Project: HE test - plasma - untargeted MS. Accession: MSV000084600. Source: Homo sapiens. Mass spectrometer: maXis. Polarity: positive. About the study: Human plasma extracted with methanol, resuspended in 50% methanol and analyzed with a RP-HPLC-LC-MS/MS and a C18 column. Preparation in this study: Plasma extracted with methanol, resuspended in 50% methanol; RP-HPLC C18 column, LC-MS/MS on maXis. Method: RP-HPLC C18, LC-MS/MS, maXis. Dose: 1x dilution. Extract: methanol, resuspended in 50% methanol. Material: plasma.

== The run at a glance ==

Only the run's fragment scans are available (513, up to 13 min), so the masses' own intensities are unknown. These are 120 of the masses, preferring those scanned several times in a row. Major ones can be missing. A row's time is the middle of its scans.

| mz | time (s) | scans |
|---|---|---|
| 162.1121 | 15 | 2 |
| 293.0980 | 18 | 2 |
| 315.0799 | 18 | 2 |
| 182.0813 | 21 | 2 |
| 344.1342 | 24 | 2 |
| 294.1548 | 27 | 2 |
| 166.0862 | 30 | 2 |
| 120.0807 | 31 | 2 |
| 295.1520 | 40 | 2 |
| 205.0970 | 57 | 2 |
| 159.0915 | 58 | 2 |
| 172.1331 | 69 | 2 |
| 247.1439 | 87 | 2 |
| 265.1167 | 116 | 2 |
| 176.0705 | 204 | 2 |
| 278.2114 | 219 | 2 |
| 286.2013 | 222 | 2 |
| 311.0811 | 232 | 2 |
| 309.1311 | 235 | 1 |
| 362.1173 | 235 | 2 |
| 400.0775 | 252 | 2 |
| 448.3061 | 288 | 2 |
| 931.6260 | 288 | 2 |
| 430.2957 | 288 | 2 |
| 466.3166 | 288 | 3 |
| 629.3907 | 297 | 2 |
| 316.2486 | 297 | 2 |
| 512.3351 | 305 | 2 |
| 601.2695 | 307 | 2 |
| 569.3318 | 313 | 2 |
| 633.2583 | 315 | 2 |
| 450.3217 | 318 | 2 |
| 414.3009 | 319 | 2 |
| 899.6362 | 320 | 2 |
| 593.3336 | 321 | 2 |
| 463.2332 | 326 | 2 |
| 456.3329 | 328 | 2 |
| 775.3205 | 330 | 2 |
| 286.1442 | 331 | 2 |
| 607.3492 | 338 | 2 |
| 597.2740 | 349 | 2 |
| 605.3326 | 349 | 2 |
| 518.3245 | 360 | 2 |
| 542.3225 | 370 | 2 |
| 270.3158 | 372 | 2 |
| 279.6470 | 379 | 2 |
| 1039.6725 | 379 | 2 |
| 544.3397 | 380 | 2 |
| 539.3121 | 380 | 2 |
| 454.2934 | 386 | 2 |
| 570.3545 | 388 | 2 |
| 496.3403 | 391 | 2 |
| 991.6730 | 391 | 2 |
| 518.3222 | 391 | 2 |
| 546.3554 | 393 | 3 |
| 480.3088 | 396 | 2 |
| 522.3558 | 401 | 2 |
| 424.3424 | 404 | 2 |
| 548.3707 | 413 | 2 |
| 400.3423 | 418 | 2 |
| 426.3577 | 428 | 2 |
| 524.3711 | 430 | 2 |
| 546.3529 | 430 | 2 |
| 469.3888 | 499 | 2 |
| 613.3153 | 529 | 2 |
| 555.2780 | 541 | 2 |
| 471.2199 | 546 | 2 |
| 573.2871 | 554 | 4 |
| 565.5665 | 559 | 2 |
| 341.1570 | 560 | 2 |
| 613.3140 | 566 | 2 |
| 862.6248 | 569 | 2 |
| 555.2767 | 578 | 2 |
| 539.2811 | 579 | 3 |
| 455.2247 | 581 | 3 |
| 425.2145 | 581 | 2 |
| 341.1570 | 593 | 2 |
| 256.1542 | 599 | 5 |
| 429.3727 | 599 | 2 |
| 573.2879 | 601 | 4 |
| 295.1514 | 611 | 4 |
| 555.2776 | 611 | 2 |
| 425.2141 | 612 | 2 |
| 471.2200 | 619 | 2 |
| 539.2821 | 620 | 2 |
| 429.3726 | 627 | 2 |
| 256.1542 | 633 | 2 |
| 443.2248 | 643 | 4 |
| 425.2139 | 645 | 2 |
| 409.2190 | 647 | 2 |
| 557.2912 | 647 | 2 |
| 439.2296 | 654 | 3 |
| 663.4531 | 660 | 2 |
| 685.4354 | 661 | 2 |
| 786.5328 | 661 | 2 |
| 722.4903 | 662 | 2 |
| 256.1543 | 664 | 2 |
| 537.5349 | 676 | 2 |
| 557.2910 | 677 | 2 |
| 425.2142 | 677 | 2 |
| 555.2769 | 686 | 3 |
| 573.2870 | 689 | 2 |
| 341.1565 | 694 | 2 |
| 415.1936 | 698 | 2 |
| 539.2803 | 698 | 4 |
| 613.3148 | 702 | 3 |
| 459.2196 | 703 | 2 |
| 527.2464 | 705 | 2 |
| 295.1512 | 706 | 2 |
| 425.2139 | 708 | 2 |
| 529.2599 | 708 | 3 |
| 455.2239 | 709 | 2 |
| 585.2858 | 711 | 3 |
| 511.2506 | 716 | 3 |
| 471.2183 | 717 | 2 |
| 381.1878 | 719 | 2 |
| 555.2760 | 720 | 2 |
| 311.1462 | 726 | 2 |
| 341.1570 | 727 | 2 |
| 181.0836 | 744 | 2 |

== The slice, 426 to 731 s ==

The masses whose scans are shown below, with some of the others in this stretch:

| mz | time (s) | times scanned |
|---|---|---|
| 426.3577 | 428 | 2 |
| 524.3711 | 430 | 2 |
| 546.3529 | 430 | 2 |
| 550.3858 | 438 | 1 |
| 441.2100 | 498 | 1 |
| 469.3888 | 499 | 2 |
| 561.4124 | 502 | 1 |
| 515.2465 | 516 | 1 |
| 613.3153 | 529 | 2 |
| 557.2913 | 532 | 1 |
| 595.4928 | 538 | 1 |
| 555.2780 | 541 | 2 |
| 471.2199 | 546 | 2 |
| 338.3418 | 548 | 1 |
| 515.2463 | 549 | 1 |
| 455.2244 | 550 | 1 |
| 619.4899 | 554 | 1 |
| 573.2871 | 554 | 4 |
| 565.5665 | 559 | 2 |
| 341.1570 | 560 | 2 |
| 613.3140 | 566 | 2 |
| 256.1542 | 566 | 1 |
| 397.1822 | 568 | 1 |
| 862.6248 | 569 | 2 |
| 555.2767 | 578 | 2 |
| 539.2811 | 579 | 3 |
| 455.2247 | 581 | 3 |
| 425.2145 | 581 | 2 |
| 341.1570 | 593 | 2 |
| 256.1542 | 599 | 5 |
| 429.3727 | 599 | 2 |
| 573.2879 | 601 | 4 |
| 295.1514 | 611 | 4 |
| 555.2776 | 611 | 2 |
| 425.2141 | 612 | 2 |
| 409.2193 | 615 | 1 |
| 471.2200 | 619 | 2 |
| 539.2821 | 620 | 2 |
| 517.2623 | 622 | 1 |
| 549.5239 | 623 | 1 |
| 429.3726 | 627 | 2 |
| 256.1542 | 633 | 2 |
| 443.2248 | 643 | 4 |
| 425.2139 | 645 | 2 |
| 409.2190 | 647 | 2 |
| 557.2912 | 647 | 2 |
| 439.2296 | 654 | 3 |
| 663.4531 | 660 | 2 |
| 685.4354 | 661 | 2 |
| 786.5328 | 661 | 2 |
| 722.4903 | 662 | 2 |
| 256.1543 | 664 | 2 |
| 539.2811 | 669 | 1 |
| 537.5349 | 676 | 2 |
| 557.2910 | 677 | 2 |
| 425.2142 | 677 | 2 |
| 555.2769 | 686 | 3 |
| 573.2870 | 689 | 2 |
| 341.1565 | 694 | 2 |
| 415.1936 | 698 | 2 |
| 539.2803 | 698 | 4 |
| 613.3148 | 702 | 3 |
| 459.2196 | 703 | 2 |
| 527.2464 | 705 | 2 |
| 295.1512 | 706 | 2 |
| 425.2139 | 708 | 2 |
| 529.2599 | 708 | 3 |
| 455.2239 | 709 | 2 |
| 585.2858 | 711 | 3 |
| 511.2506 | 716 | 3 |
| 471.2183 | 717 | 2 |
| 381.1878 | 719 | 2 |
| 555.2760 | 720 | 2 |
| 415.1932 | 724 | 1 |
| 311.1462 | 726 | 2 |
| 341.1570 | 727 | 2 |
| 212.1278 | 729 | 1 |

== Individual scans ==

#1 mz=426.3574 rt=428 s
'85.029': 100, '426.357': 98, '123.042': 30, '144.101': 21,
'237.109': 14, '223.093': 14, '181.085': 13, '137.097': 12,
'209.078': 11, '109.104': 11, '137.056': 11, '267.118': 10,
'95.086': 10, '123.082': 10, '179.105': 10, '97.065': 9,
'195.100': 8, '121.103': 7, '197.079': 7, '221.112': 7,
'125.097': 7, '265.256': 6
Ion formula C25H48NO4+; adduct and structure open.

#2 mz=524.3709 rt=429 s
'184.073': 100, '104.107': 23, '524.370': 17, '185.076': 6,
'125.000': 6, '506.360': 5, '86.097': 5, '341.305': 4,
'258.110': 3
LPC 18:0, C26H54NO7P, [M+H]+; lysophosphatidylcholine by its class-specific fragments. The spectrum gives chain length, not branching or attachment site.
Peak assignments:
m/z 524.370 C26H55NO7P+ (precursor)
m/z 506.360 C26H53NO6P+ (loss of H2O)
m/z 184.073 C5H15NO4P+
m/z 125.000 C2H6O4P+
m/z 104.107 C5H14NO+
m/z 86.097 C5H12N+

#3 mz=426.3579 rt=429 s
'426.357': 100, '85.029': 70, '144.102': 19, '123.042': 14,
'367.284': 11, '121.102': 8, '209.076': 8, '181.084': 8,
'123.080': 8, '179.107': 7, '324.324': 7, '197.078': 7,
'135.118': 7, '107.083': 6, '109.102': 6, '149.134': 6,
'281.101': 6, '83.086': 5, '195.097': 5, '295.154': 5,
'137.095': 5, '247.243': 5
Lipid: CAR 18:1 (C25H47NO4, [M+H]+).
Peak assignments:
m/z 426.357 C25H48NO4+ (precursor)
m/z 367.284 C22H39O4+ (loss of C3H9N)
m/z 179.107 C11H15O2+
m/z 144.102 C7H14NO2+
m/z 137.095 C9H13O+
m/z 121.102 C9H13+
m/z 85.029 C4H5O2+
m/z 83.086 C6H11+

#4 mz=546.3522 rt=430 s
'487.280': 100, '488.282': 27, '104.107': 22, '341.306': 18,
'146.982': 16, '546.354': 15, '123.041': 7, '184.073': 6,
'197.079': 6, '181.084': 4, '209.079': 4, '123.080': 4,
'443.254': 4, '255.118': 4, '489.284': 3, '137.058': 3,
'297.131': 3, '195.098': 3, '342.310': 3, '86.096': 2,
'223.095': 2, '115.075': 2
Comes out with scan 2, and together they fit one molecule, C26H54NO7P, as [M+H]+ there and [M+Na]+ here. Tentative: LPC 18:0 (C26H54NO7P, [M+Na]+). Branching and the place of the chain on the backbone are not determined.
Peak assignments:
m/z 546.354 C26H54NNaO7P+ (precursor)
m/z 487.280 C23H45NaO7P+ (loss of C3H9N)
m/z 341.306 C21H41O3+
m/z 146.982 C2H5NaO4P+
m/z 104.107 C5H14NO+
m/z 86.096 C5H12N+

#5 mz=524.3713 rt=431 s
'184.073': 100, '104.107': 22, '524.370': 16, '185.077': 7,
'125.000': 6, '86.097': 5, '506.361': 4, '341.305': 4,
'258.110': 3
LPC 18:0, C26H54NO7P, [M+H]+; lysophosphatidylcholine by its class-specific fragments.
Peak assignments:
m/z 524.370 C26H55NO7P+ (precursor)
m/z 184.073 C5H15NO4P+
m/z 125.000 C2H6O4P+
m/z 104.107 C5H14NO+
m/z 86.097 C5H12N+

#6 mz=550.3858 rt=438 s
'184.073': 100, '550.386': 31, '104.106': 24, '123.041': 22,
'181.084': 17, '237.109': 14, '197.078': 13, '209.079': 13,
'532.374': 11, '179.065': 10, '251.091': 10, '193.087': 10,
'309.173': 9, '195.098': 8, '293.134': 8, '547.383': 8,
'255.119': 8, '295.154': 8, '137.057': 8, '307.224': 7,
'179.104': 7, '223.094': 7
Lipid: LPC 20:1 (C28H56NO7P, [M+H]+).
Peak assignments:
m/z 550.386 C28H57NO7P+ (precursor)
m/z 532.374 C28H55NO6P+ (loss of H2O)
m/z 193.087 C11H13O3+
m/z 184.073 C5H15NO4P+
m/z 104.106 C5H14NO+

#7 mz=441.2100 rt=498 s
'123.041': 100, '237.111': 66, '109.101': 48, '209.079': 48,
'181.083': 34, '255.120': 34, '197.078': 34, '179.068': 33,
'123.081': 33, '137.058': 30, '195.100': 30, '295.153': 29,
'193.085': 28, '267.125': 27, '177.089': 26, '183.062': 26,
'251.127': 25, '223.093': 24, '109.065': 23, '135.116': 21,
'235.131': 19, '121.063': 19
Small ions: 135.116 C10H15+, 109.101 C8H13+, 109.065 C7H9O+.

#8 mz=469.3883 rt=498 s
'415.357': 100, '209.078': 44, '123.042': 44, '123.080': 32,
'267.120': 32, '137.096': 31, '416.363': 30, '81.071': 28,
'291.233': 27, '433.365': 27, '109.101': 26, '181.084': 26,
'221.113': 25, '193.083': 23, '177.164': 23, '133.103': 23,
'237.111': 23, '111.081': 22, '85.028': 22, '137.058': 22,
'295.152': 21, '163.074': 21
Neutral losses: 3 H2O to 415.357. Small ions: 111.081 C7H11O+, 109.101 C8H13+, 85.028 C4H5O2+, 81.071 C6H9+.

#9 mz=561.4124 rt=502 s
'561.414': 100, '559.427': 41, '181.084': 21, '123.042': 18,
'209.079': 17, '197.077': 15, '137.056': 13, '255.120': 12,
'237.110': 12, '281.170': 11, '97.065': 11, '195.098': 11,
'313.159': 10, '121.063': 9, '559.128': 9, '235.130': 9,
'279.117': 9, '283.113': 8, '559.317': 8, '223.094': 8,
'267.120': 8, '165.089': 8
Small ions: 97.065 C6H9O+.

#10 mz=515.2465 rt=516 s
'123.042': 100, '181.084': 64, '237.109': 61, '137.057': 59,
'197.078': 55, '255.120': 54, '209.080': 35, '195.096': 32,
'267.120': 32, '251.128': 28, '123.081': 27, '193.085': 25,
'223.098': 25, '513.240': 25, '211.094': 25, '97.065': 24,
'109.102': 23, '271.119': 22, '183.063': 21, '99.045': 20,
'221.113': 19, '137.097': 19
Best ion formula, uncertain: C21H35N6O9+. The call may need more than this one scan.
Peak assignments:
m/z 271.119 C14H15N4O2+
m/z 251.128 C14H19O4+
m/z 221.113 C8H17N2O5+
m/z 211.094 C7H11N6O2+
m/z 193.085 C9H11N3O2+•
m/z 137.097 C9H13O+
m/z 109.102 C8H13+
m/z 97.065 C6H9O+

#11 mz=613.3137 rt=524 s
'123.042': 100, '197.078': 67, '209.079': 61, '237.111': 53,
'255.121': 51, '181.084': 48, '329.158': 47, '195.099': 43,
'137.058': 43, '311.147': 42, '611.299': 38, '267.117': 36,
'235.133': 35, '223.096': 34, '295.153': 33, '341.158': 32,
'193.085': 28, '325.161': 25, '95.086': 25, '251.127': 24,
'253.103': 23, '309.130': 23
No annotation.

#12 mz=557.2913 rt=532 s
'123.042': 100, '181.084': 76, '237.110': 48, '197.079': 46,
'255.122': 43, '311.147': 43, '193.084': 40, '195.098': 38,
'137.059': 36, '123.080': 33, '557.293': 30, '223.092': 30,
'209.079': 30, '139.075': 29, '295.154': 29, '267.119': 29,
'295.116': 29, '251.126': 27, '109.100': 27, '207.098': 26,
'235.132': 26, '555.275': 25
Not annotated.

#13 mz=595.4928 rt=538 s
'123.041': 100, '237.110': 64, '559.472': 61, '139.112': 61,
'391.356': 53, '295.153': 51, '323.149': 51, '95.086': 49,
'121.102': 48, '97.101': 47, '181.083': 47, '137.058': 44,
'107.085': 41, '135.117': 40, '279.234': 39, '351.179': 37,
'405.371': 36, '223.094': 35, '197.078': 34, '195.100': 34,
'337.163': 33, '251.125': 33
Best ion formula, uncertain: C36H67O6+.

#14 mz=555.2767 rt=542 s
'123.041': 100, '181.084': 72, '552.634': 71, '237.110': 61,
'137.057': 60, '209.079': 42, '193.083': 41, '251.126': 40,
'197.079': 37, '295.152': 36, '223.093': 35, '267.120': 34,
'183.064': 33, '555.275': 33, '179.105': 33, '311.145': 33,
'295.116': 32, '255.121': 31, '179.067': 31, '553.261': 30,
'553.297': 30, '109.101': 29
Small ions: 109.101 C8H13+.

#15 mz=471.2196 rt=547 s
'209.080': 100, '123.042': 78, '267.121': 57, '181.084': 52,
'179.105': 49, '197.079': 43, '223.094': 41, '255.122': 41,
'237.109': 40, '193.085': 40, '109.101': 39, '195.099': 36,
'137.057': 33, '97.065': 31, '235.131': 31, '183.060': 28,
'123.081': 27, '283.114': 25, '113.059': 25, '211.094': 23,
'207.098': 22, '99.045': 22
Small ions: 113.059 C6H9O2+, 109.101 C8H13+, 97.065 C6H9O+.

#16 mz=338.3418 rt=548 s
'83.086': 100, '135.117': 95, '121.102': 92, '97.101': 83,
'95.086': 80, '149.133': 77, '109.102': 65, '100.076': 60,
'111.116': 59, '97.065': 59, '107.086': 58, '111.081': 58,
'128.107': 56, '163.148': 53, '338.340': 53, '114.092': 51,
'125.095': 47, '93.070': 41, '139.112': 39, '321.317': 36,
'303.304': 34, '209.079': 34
Ion C22H44NO+, likely [M+H]+ of C22H43NO; structure open. Class: Fatty Acyls.
Peak assignments:
m/z 338.340 C22H44NO+ (precursor)
m/z 303.304 C22H39+ (loss of H2O + NH3)
m/z 163.148 C12H19+
m/z 149.133 C11H17+
m/z 139.112 C9H15O+ (loss of C13H29N)
m/z 135.117 C10H15+
m/z 128.107 C7H14NO+
m/z 125.095 C8H13O+
m/z 121.102 C9H13+
m/z 114.092 C6H12NO+
m/z 111.116 C8H15+
m/z 111.081 C7H11O+
m/z 109.102 C8H13+
m/z 107.086 C8H11+
m/z 100.076 C5H10NO+
m/z 97.101 C7H13+
m/z 97.065 C6H9O+
m/z 95.086 C7H11+
m/z 93.070 C7H9+
m/z 83.086 C6H11+

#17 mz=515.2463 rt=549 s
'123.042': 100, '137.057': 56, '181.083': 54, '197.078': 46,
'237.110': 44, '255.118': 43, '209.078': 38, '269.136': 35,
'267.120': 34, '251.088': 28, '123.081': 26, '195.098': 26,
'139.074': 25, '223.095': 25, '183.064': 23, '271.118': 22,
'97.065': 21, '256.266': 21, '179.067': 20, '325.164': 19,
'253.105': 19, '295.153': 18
Best ion formula, uncertain: C21H35N6O9+. The call may need more than this one scan.
Peak assignments:
m/z 325.164 C17H25O6+ (loss of C4H10N6O3)
m/z 271.118 C13H19O6+
m/z 269.136 C10H17N6O3+
m/z 253.105 C11H15N3O4+•
m/z 183.064 C7H9N3O3+•
m/z 139.074 C6H9N3O+•
m/z 97.065 C6H9O+

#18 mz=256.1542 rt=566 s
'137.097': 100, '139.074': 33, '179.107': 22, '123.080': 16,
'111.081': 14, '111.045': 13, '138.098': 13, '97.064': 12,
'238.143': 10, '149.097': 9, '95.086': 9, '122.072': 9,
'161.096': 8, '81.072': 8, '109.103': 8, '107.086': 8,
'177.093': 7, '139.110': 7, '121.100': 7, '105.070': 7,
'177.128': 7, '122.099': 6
Ion formula C13H22NO4+; adduct and structure open.
Peak assignments:
m/z 238.143 C13H20NO3+ (loss of H2O)
m/z 179.107 C11H15O2+ (loss of C2H7NO2)
m/z 177.128 C12H17O+ (loss of CH5NO3)
m/z 161.096 C11H13O+
m/z 149.097 C10H13O+ (loss of C3H9NO3)
m/z 137.097 C9H13O+ (loss of C4H9NO3)
m/z 111.081 C7H11O+ (loss of C6H11NO3)
m/z 111.045 C6H7O2+ (loss of C7H15NO2)
m/z 107.086 C8H11+ (loss of C5H11NO4)
m/z 105.070 C8H9+ (loss of C5H13NO4)
m/z 97.064 C6H9O+ (loss of C7H13NO3)
m/z 95.086 C7H11+ (loss of C6H11NO4)

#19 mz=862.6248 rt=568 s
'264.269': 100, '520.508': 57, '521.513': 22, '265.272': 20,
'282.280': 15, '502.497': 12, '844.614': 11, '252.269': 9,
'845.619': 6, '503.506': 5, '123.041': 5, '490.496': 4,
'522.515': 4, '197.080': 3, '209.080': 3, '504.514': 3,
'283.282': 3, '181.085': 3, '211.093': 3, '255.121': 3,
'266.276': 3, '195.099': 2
Lipid Hex2Cer 18:1;O2/16:0 (C46H87NO13, [M+H]+), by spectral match. (dihexosylceramide).
Peak assignments:
m/z 844.614 C46H86NO12+ (loss of H2O)
m/z 520.508 C34H66NO2+
m/z 504.514 C34H66NO+
m/z 502.497 C34H64NO+
m/z 282.280 C18H36NO+
m/z 264.269 C18H34N+
m/z 252.269 C17H34N+

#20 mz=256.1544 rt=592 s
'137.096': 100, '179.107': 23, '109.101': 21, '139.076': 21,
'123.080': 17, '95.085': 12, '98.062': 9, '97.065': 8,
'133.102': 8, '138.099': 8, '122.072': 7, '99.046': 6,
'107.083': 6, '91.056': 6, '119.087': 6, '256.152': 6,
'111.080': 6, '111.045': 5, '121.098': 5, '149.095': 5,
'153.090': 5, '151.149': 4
Ion formula C13H22NO4+; adduct and structure open.
Peak assignments:
m/z 256.152 C13H22NO4+ (precursor)
m/z 179.107 C11H15O2+ (loss of C2H7NO2)
m/z 149.095 C10H13O+ (loss of C3H9NO3)
m/z 139.076 C8H11O2+ (loss of C5H11NO2)
m/z 137.096 C9H13O+ (loss of C4H9NO3)
m/z 133.102 C10H13+ (loss of C3H9NO4)
m/z 111.080 C7H11O+ (loss of C6H11NO3)
m/z 109.101 C8H13+ (loss of C5H9NO4)
m/z 97.065 C6H9O+ (loss of C7H13NO3)
m/z 95.085 C7H11+ (loss of C6H11NO4)

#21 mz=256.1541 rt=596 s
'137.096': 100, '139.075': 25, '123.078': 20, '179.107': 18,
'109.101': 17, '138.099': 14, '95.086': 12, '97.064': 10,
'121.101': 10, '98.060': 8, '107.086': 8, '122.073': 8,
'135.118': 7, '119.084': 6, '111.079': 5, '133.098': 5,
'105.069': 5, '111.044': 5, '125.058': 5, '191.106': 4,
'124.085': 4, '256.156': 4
Ion formula C13H22NO4+; adduct and structure open.
Peak assignments:
m/z 256.156 C13H22NO4+ (precursor)
m/z 191.106 C12H15O2+
m/z 179.107 C11H15O2+ (loss of C2H7NO2)
m/z 139.075 C8H11O2+ (loss of C5H11NO2)
m/z 137.096 C9H13O+ (loss of C4H9NO3)
m/z 135.118 C10H15+ (loss of C3H7NO4)
m/z 121.101 C9H13+ (loss of C4H9NO4)
m/z 111.044 C6H7O2+ (loss of C7H15NO2)
m/z 109.101 C8H13+ (loss of C5H9NO4)
m/z 107.086 C8H11+ (loss of C5H11NO4)
m/z 105.069 C8H9+ (loss of C5H13NO4)
m/z 98.060 C5H8NO+ (loss of C8H14O3)
m/z 97.064 C6H9O+ (loss of C7H13NO3)
m/z 95.086 C7H11+ (loss of C6H11NO4)

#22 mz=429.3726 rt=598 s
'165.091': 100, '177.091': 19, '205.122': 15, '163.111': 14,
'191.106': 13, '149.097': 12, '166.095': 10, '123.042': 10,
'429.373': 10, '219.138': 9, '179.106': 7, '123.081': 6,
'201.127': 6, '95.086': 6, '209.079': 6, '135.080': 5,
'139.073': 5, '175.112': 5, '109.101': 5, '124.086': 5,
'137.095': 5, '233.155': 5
Ion formula C29H49O2+; adduct and structure open. Class: Prenol lipids.
Structure candidates for C29H48O2 [M+H]+, most likely first:
Cc1c(C)c2c(c(C)c1O)CCC(C)(C=CCC(C)CCCC(C)CCCC(C)C)O2, p=0.26
none of these, p=0.74
Peak assignments:
m/z 429.373 C29H49O2+ (precursor)
m/z 219.138 C14H19O2+
m/z 205.122 C13H17O2+
m/z 201.127 C14H17O+
m/z 191.106 C12H15O2+
m/z 179.106 C11H15O2+
m/z 175.112 C12H15O+
m/z 165.091 C10H13O2+
m/z 163.111 C11H15O+
m/z 149.097 C10H13O+
m/z 137.095 C9H13O+
m/z 135.080 C9H11O+
m/z 109.101 C8H13+
m/z 95.086 C7H11+

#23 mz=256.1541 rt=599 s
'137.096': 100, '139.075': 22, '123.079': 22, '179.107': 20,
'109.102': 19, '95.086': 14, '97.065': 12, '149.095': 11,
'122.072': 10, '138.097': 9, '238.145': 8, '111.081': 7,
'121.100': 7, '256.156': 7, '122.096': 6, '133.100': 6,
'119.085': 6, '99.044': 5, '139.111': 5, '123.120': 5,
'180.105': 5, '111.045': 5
Ion formula C13H22NO4+; adduct and structure open.
Peak assignments:
m/z 256.156 C13H22NO4+ (precursor)
m/z 179.107 C11H15O2+ (loss of C2H7NO2)
m/z 139.111 C9H15O+ (loss of C4H7NO3)
m/z 139.075 C8H11O2+ (loss of C5H11NO2)
m/z 137.096 C9H13O+ (loss of C4H9NO3)
m/z 133.100 C10H13+ (loss of C3H9NO4)
m/z 122.096 C8H12N+ (loss of C5H10O4)
m/z 122.072 C8H10O+•
m/z 121.100 C9H13+ (loss of C4H9NO4)
m/z 119.085 C9H11+ (loss of C4H11NO4)
m/z 111.081 C7H11O+ (loss of C6H11NO3)
m/z 111.045 C6H7O2+ (loss of C7H15NO2)
m/z 99.044 C5H7O2+ (loss of C8H15NO2)
m/z 97.065 C6H9O+ (loss of C7H13NO3)
m/z 95.086 C7H11+ (loss of C6H11NO4)

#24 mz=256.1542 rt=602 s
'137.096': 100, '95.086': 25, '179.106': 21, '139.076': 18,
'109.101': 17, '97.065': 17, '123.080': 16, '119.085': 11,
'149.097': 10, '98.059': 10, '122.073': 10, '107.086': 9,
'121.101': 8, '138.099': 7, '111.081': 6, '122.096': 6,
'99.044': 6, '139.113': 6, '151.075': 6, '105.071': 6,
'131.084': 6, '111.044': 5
Ion formula C13H22NO4+; adduct and structure open.
Peak assignments:
m/z 179.106 C11H15O2+ (loss of C2H7NO2)
m/z 151.075 C9H11O2+ (loss of C4H11NO2)
m/z 139.113 C9H15O+ (loss of C4H7NO3)
m/z 139.076 C8H11O2+ (loss of C5H11NO2)
m/z 137.096 C9H13O+ (loss of C4H9NO3)
m/z 122.096 C8H12N+ (loss of C5H10O4)
m/z 121.101 C9H13+ (loss of C4H9NO4)
m/z 119.085 C9H11+ (loss of C4H11NO4)
m/z 111.081 C7H11O+ (loss of C6H11NO3)
m/z 111.044 C6H7O2+ (loss of C7H15NO2)
m/z 109.101 C8H13+ (loss of C5H9NO4)
m/z 107.086 C8H11+ (loss of C5H11NO4)
m/z 99.044 C5H7O2+ (loss of C8H15NO2)
m/z 98.059 C5H8NO+ (loss of C8H14O3)
m/z 97.065 C6H9O+ (loss of C7H13NO3)
m/z 95.086 C7H11+ (loss of C6H11NO4)

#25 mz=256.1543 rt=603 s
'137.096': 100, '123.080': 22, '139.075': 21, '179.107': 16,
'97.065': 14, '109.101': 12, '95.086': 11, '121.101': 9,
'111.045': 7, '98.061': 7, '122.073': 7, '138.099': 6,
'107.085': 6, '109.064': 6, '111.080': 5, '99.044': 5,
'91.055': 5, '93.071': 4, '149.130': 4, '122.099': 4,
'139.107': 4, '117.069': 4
Ion formula C13H22NO4+; adduct and structure open.
Peak assignments:
m/z 179.107 C11H15O2+ (loss of C2H7NO2)
m/z 139.075 C8H11O2+ (loss of C5H11NO2)
m/z 137.096 C9H13O+ (loss of C4H9NO3)
m/z 121.101 C9H13+ (loss of C4H9NO4)
m/z 111.080 C7H11O+ (loss of C6H11NO3)
m/z 111.045 C6H7O2+ (loss of C7H15NO2)
m/z 109.101 C8H13+ (loss of C5H9NO4)
m/z 109.064 C7H9O+ (loss of C6H13NO3)
m/z 107.085 C8H11+ (loss of C5H11NO4)
m/z 99.044 C5H7O2+ (loss of C8H15NO2)
m/z 97.065 C6H9O+ (loss of C7H13NO3)
m/z 95.086 C7H11+ (loss of C6H11NO4)
m/z 93.071 C7H9+ (loss of C6H13NO4)
m/z 91.055 C7H7+ (loss of C6H15NO4)

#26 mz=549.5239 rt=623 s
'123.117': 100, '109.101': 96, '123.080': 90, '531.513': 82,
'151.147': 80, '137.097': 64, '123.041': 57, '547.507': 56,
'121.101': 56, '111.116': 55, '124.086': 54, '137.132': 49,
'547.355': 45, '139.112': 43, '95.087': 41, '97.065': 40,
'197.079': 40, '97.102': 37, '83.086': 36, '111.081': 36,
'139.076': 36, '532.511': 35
Precursor ion composition C36H69O3+; no structure assigned.
Peak assignments:
m/z 531.513 C36H67O2+ (loss of H2O)
m/z 139.112 C9H15O+
m/z 139.076 C8H11O2+
m/z 137.132 C10H17+
m/z 137.097 C9H13O+
m/z 123.117 C9H15+
m/z 121.101 C9H13+
m/z 111.116 C8H15+
m/z 111.081 C7H11O+
m/z 109.101 C8H13+
m/z 97.102 C7H13+
m/z 97.065 C6H9O+
m/z 83.086 C6H11+

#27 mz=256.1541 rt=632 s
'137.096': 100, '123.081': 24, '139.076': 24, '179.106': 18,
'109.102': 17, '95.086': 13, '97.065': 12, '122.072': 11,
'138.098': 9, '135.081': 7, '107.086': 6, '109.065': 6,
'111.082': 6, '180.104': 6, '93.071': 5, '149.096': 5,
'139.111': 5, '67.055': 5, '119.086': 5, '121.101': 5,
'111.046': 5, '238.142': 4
Ion formula C13H22NO4+; adduct and structure open.
Peak assignments:
m/z 179.106 C11H15O2+ (loss of C2H7NO2)
m/z 149.096 C10H13O+ (loss of C3H9NO3)
m/z 139.111 C9H15O+ (loss of C4H7NO3)
m/z 139.076 C8H11O2+ (loss of C5H11NO2)
m/z 137.096 C9H13O+ (loss of C4H9NO3)
m/z 135.081 C9H11O+ (loss of C4H11NO3)
m/z 122.072 C8H10O+•
m/z 121.101 C9H13+ (loss of C4H9NO4)
m/z 119.086 C9H11+ (loss of C4H11NO4)
m/z 109.102 C8H13+ (loss of C5H9NO4)
m/z 109.065 C7H9O+ (loss of C6H13NO3)
m/z 107.086 C8H11+ (loss of C5H11NO4)
m/z 97.065 C6H9O+ (loss of C7H13NO3)
m/z 95.086 C7H11+ (loss of C6H11NO4)
m/z 67.055 C5H7+ (loss of C8H15NO4)

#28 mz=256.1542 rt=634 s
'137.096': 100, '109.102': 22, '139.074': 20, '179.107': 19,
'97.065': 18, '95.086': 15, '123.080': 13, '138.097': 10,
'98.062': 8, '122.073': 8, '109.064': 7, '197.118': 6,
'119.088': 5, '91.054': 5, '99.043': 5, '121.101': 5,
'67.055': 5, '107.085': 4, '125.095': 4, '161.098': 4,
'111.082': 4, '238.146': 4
Ion formula C13H22NO4+; adduct and structure open.
Peak assignments:
m/z 197.118 C11H17O3+ (loss of C2H5NO)
m/z 179.107 C11H15O2+ (loss of C2H7NO2)
m/z 137.096 C9H13O+ (loss of C4H9NO3)
m/z 121.101 C9H13+ (loss of C4H9NO4)
m/z 109.102 C8H13+ (loss of C5H9NO4)
m/z 109.064 C7H9O+ (loss of C6H13NO3)
m/z 107.085 C8H11+ (loss of C5H11NO4)
m/z 99.043 C5H7O2+ (loss of C8H15NO2)
m/z 97.065 C6H9O+ (loss of C7H13NO3)
m/z 95.086 C7H11+ (loss of C6H11NO4)
m/z 91.054 C7H7+ (loss of C6H15NO4)
m/z 67.055 C5H7+ (loss of C8H15NO4)

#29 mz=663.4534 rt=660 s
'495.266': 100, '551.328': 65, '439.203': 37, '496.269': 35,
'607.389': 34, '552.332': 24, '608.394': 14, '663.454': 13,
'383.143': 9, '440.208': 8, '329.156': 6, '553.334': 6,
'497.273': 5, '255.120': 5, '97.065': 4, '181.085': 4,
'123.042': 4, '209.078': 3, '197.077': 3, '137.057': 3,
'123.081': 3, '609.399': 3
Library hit: Tris(2,4-di-tert-butylphenyl)phosphate; C42H63O4P; [M+H]+; CC(C)(C)c1ccc(OP(=O)(Oc2ccc(C(C)(C)C)cc2C(C)(C)C)Oc2ccc(C(C)(C)C)cc2C(C)(C)C)c(C(C)(C)C)c1.
Peak assignments:
m/z 663.454 C42H64O4P+ (precursor)
m/z 607.389 C38H56O4P+ (loss of C4H8)
m/z 551.328 C34H48O4P+ (loss of C8H16)
m/z 495.266 C30H40O4P+ (loss of C12H24)
m/z 439.203 C26H32O4P+

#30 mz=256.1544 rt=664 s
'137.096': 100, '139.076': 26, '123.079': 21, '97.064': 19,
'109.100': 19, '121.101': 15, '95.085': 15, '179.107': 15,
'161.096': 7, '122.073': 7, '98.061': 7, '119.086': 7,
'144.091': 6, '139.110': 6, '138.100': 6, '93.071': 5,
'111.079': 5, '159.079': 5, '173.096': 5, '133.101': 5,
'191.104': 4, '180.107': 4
Ion formula C13H22NO4+; adduct and structure open.
Peak assignments:
m/z 179.107 C11H15O2+ (loss of C2H7NO2)
m/z 173.096 C12H13O+
m/z 161.096 C11H13O+
m/z 139.076 C8H11O2+ (loss of C5H11NO2)
m/z 137.096 C9H13O+ (loss of C4H9NO3)
m/z 133.101 C10H13+ (loss of C3H9NO4)
m/z 121.101 C9H13+ (loss of C4H9NO4)
m/z 119.086 C9H11+ (loss of C4H11NO4)
m/z 109.100 C8H13+ (loss of C5H9NO4)
m/z 98.061 C5H8NO+ (loss of C8H14O3)
m/z 97.064 C6H9O+ (loss of C7H13NO3)
m/z 95.085 C7H11+ (loss of C6H11NO4)

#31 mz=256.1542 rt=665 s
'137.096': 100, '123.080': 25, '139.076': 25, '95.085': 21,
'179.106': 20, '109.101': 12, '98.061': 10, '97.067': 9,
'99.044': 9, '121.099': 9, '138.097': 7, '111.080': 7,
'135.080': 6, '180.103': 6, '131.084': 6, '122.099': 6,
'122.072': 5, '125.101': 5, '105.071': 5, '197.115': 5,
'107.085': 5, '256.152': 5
Ion formula C13H22NO4+; adduct and structure open.
Peak assignments:
m/z 256.152 C13H22NO4+ (precursor)
m/z 179.106 C11H15O2+ (loss of C2H7NO2)
m/z 139.076 C8H11O2+ (loss of C5H11NO2)
m/z 137.096 C9H13O+ (loss of C4H9NO3)
m/z 135.080 C9H11O+ (loss of C4H11NO3)
m/z 111.080 C7H11O+ (loss of C6H11NO3)
m/z 109.101 C8H13+ (loss of C5H9NO4)
m/z 107.085 C8H11+ (loss of C5H11NO4)
m/z 105.071 C8H9+ (loss of C5H13NO4)
m/z 99.044 C5H7O2+ (loss of C8H15NO2)
m/z 98.061 C5H8NO+ (loss of C8H14O3)
m/z 95.085 C7H11+ (loss of C6H11NO4)

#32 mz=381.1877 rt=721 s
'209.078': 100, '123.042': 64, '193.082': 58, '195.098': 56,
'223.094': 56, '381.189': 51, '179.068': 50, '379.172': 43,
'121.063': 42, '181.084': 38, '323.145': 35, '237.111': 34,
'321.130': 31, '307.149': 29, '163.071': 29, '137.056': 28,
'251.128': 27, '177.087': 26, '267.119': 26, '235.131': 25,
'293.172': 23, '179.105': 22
Ion C18H30NaO7+, likely [M+Na]+ of C18H30O7; structure open.
Peak assignments:
m/z 381.189 C18H30NaO7+ (precursor)
m/z 323.145 C15H24NaO6+ (loss of C3H6O)
m/z 321.130 C15H22NaO6+ (loss of C3H8O)
m/z 293.172 C15H26NaO4+ (loss of C3H4O3)
m/z 251.128 C14H19O4+
m/z 235.131 C12H20NaO3+ (loss of C6H10O4)
m/z 179.105 C9H16NaO2+
m/z 121.063 C6H10NaO+

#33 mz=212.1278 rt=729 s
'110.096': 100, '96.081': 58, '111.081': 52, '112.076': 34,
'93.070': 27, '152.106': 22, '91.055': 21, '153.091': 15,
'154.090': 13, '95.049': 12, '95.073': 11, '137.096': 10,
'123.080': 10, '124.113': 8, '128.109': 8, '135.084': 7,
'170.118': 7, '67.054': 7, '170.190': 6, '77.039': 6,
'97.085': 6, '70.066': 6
Ion formula C11H18NO3+; adduct and structure open.
Peak assignments:
m/z 170.118 C9H16NO2+ (loss of C2H2O)
m/z 153.091 C9H13O2+ (loss of C2H5NO)
m/z 137.096 C9H13O+ (loss of C2H5NO2)
m/z 124.113 C8H14N+ (loss of C3H4O3)
m/z 112.076 C6H10NO+ (loss of C5H8O2)
m/z 111.081 C7H11O+ (loss of C4H7NO2)
m/z 110.096 C7H12N+ (loss of C4H6O3)
m/z 96.081 C6H10N+ (loss of C5H8O3)
m/z 95.049 C6H7O+ (loss of C5H11NO2)
m/z 93.070 C7H9+ (loss of C4H9NO3)
m/z 91.055 C7H7+ (loss of C4H11NO3)
m/z 77.039 C6H5+ (loss of C5H13NO3)
m/z 70.066 C4H8N+ (loss of C7H10O3)
m/z 67.054 C5H7+ (loss of C6H11NO3)

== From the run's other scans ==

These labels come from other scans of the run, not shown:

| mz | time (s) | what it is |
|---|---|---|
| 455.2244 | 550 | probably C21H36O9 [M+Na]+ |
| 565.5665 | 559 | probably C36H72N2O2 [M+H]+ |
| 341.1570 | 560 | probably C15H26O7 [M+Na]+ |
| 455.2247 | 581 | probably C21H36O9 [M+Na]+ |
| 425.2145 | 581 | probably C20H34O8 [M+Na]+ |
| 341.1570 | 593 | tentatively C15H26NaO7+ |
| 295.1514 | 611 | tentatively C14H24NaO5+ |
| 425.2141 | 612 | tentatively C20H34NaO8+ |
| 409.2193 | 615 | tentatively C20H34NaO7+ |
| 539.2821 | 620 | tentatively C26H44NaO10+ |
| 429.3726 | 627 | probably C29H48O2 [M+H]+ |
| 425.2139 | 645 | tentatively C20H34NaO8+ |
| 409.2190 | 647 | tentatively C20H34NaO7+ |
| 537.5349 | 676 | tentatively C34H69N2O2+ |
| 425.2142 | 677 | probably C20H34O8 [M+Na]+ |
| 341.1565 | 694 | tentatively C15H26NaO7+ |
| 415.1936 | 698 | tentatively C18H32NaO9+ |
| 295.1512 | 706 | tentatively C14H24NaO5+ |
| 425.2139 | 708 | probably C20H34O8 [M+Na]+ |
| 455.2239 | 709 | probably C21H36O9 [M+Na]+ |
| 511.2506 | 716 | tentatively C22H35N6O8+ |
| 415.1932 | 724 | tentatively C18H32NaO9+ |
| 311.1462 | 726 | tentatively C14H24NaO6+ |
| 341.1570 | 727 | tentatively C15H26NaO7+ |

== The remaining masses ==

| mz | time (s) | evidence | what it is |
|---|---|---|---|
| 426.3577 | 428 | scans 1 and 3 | CAR 18:1, C25H47NO4 [M+H]+ |
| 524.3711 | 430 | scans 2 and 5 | LPC 18:0, C26H54NO7P [M+H]+ |
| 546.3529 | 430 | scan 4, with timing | probably [M+Na]+ of the molecule that gives 524.3711 (LPC 18:0) |
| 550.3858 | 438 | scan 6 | LPC 20:1, C28H56NO7P [M+H]+ |
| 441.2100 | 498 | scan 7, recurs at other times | unassigned (perhaps background, or a peak's tail) |
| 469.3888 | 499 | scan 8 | unassigned |
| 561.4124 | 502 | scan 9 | unassigned |
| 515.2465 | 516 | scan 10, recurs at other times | tentatively C21H35N6O9+ (perhaps background, or a peak's tail) |
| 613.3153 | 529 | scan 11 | unassigned |
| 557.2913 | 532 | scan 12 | unassigned |
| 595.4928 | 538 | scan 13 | tentatively C36H67O6+ |
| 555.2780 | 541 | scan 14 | unassigned |
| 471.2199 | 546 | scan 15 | unassigned |
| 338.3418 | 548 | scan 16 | probably C22H43NO [M+H]+ |
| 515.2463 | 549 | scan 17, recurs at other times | tentatively C21H35N6O9+ (perhaps background, or a peak's tail) |
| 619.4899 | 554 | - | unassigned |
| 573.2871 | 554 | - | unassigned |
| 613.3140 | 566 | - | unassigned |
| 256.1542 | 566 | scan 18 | C13H22NO4+ |
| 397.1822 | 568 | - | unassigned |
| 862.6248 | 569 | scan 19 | putatively Hex2Cer 18:1;O2/16:0, C46H87NO13 [M+H]+ |
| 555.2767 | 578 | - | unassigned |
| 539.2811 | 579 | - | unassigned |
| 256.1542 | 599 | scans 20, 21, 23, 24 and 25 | C13H22NO4+ |
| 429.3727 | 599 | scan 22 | C29H49O2+ |
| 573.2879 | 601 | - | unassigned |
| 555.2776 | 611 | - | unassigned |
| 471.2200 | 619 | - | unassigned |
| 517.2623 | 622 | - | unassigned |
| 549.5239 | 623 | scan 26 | C36H69O3+ |
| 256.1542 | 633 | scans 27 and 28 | C13H22NO4+ |
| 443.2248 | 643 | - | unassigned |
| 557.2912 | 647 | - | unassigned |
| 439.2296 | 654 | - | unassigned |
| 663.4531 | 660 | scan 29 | putatively Tris(2,4-di-tert-butylphenyl)phosphate, C42H63O4P [M+H]+, usually a lab contaminant |
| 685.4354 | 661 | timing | probably [M+Na]+ of the molecule that gives 663.4531 (putatively Tris(2,4-di-tert-butylphenyl)phosphate), usually a lab contaminant |
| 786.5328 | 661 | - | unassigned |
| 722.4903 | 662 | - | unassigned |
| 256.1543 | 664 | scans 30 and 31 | C13H22NO4+ |
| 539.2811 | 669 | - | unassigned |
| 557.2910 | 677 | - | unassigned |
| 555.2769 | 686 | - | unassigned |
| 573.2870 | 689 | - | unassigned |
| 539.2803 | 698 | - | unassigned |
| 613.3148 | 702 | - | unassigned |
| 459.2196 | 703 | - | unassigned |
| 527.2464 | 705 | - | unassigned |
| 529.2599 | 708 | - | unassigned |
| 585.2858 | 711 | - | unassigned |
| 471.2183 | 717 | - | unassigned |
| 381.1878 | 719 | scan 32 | probably C18H30O7 [M+Na]+ |
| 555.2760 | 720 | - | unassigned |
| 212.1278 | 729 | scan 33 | C11H18NO3+ |

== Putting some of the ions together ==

- At 430 s, 2 masses probably come from one molecule, LPC 18:0 (C26H54NO7P): 524.3711 [M+H]+ and 546.3529 [M+Na]+.
- At 660 s, 2 masses probably come from one molecule, putatively Tris(2,4-di-tert-butylphenyl)phosphate (C42H63O4P), usually a lab contaminant: 663.4531 [M+H]+ and 685.4354 [M+Na]+.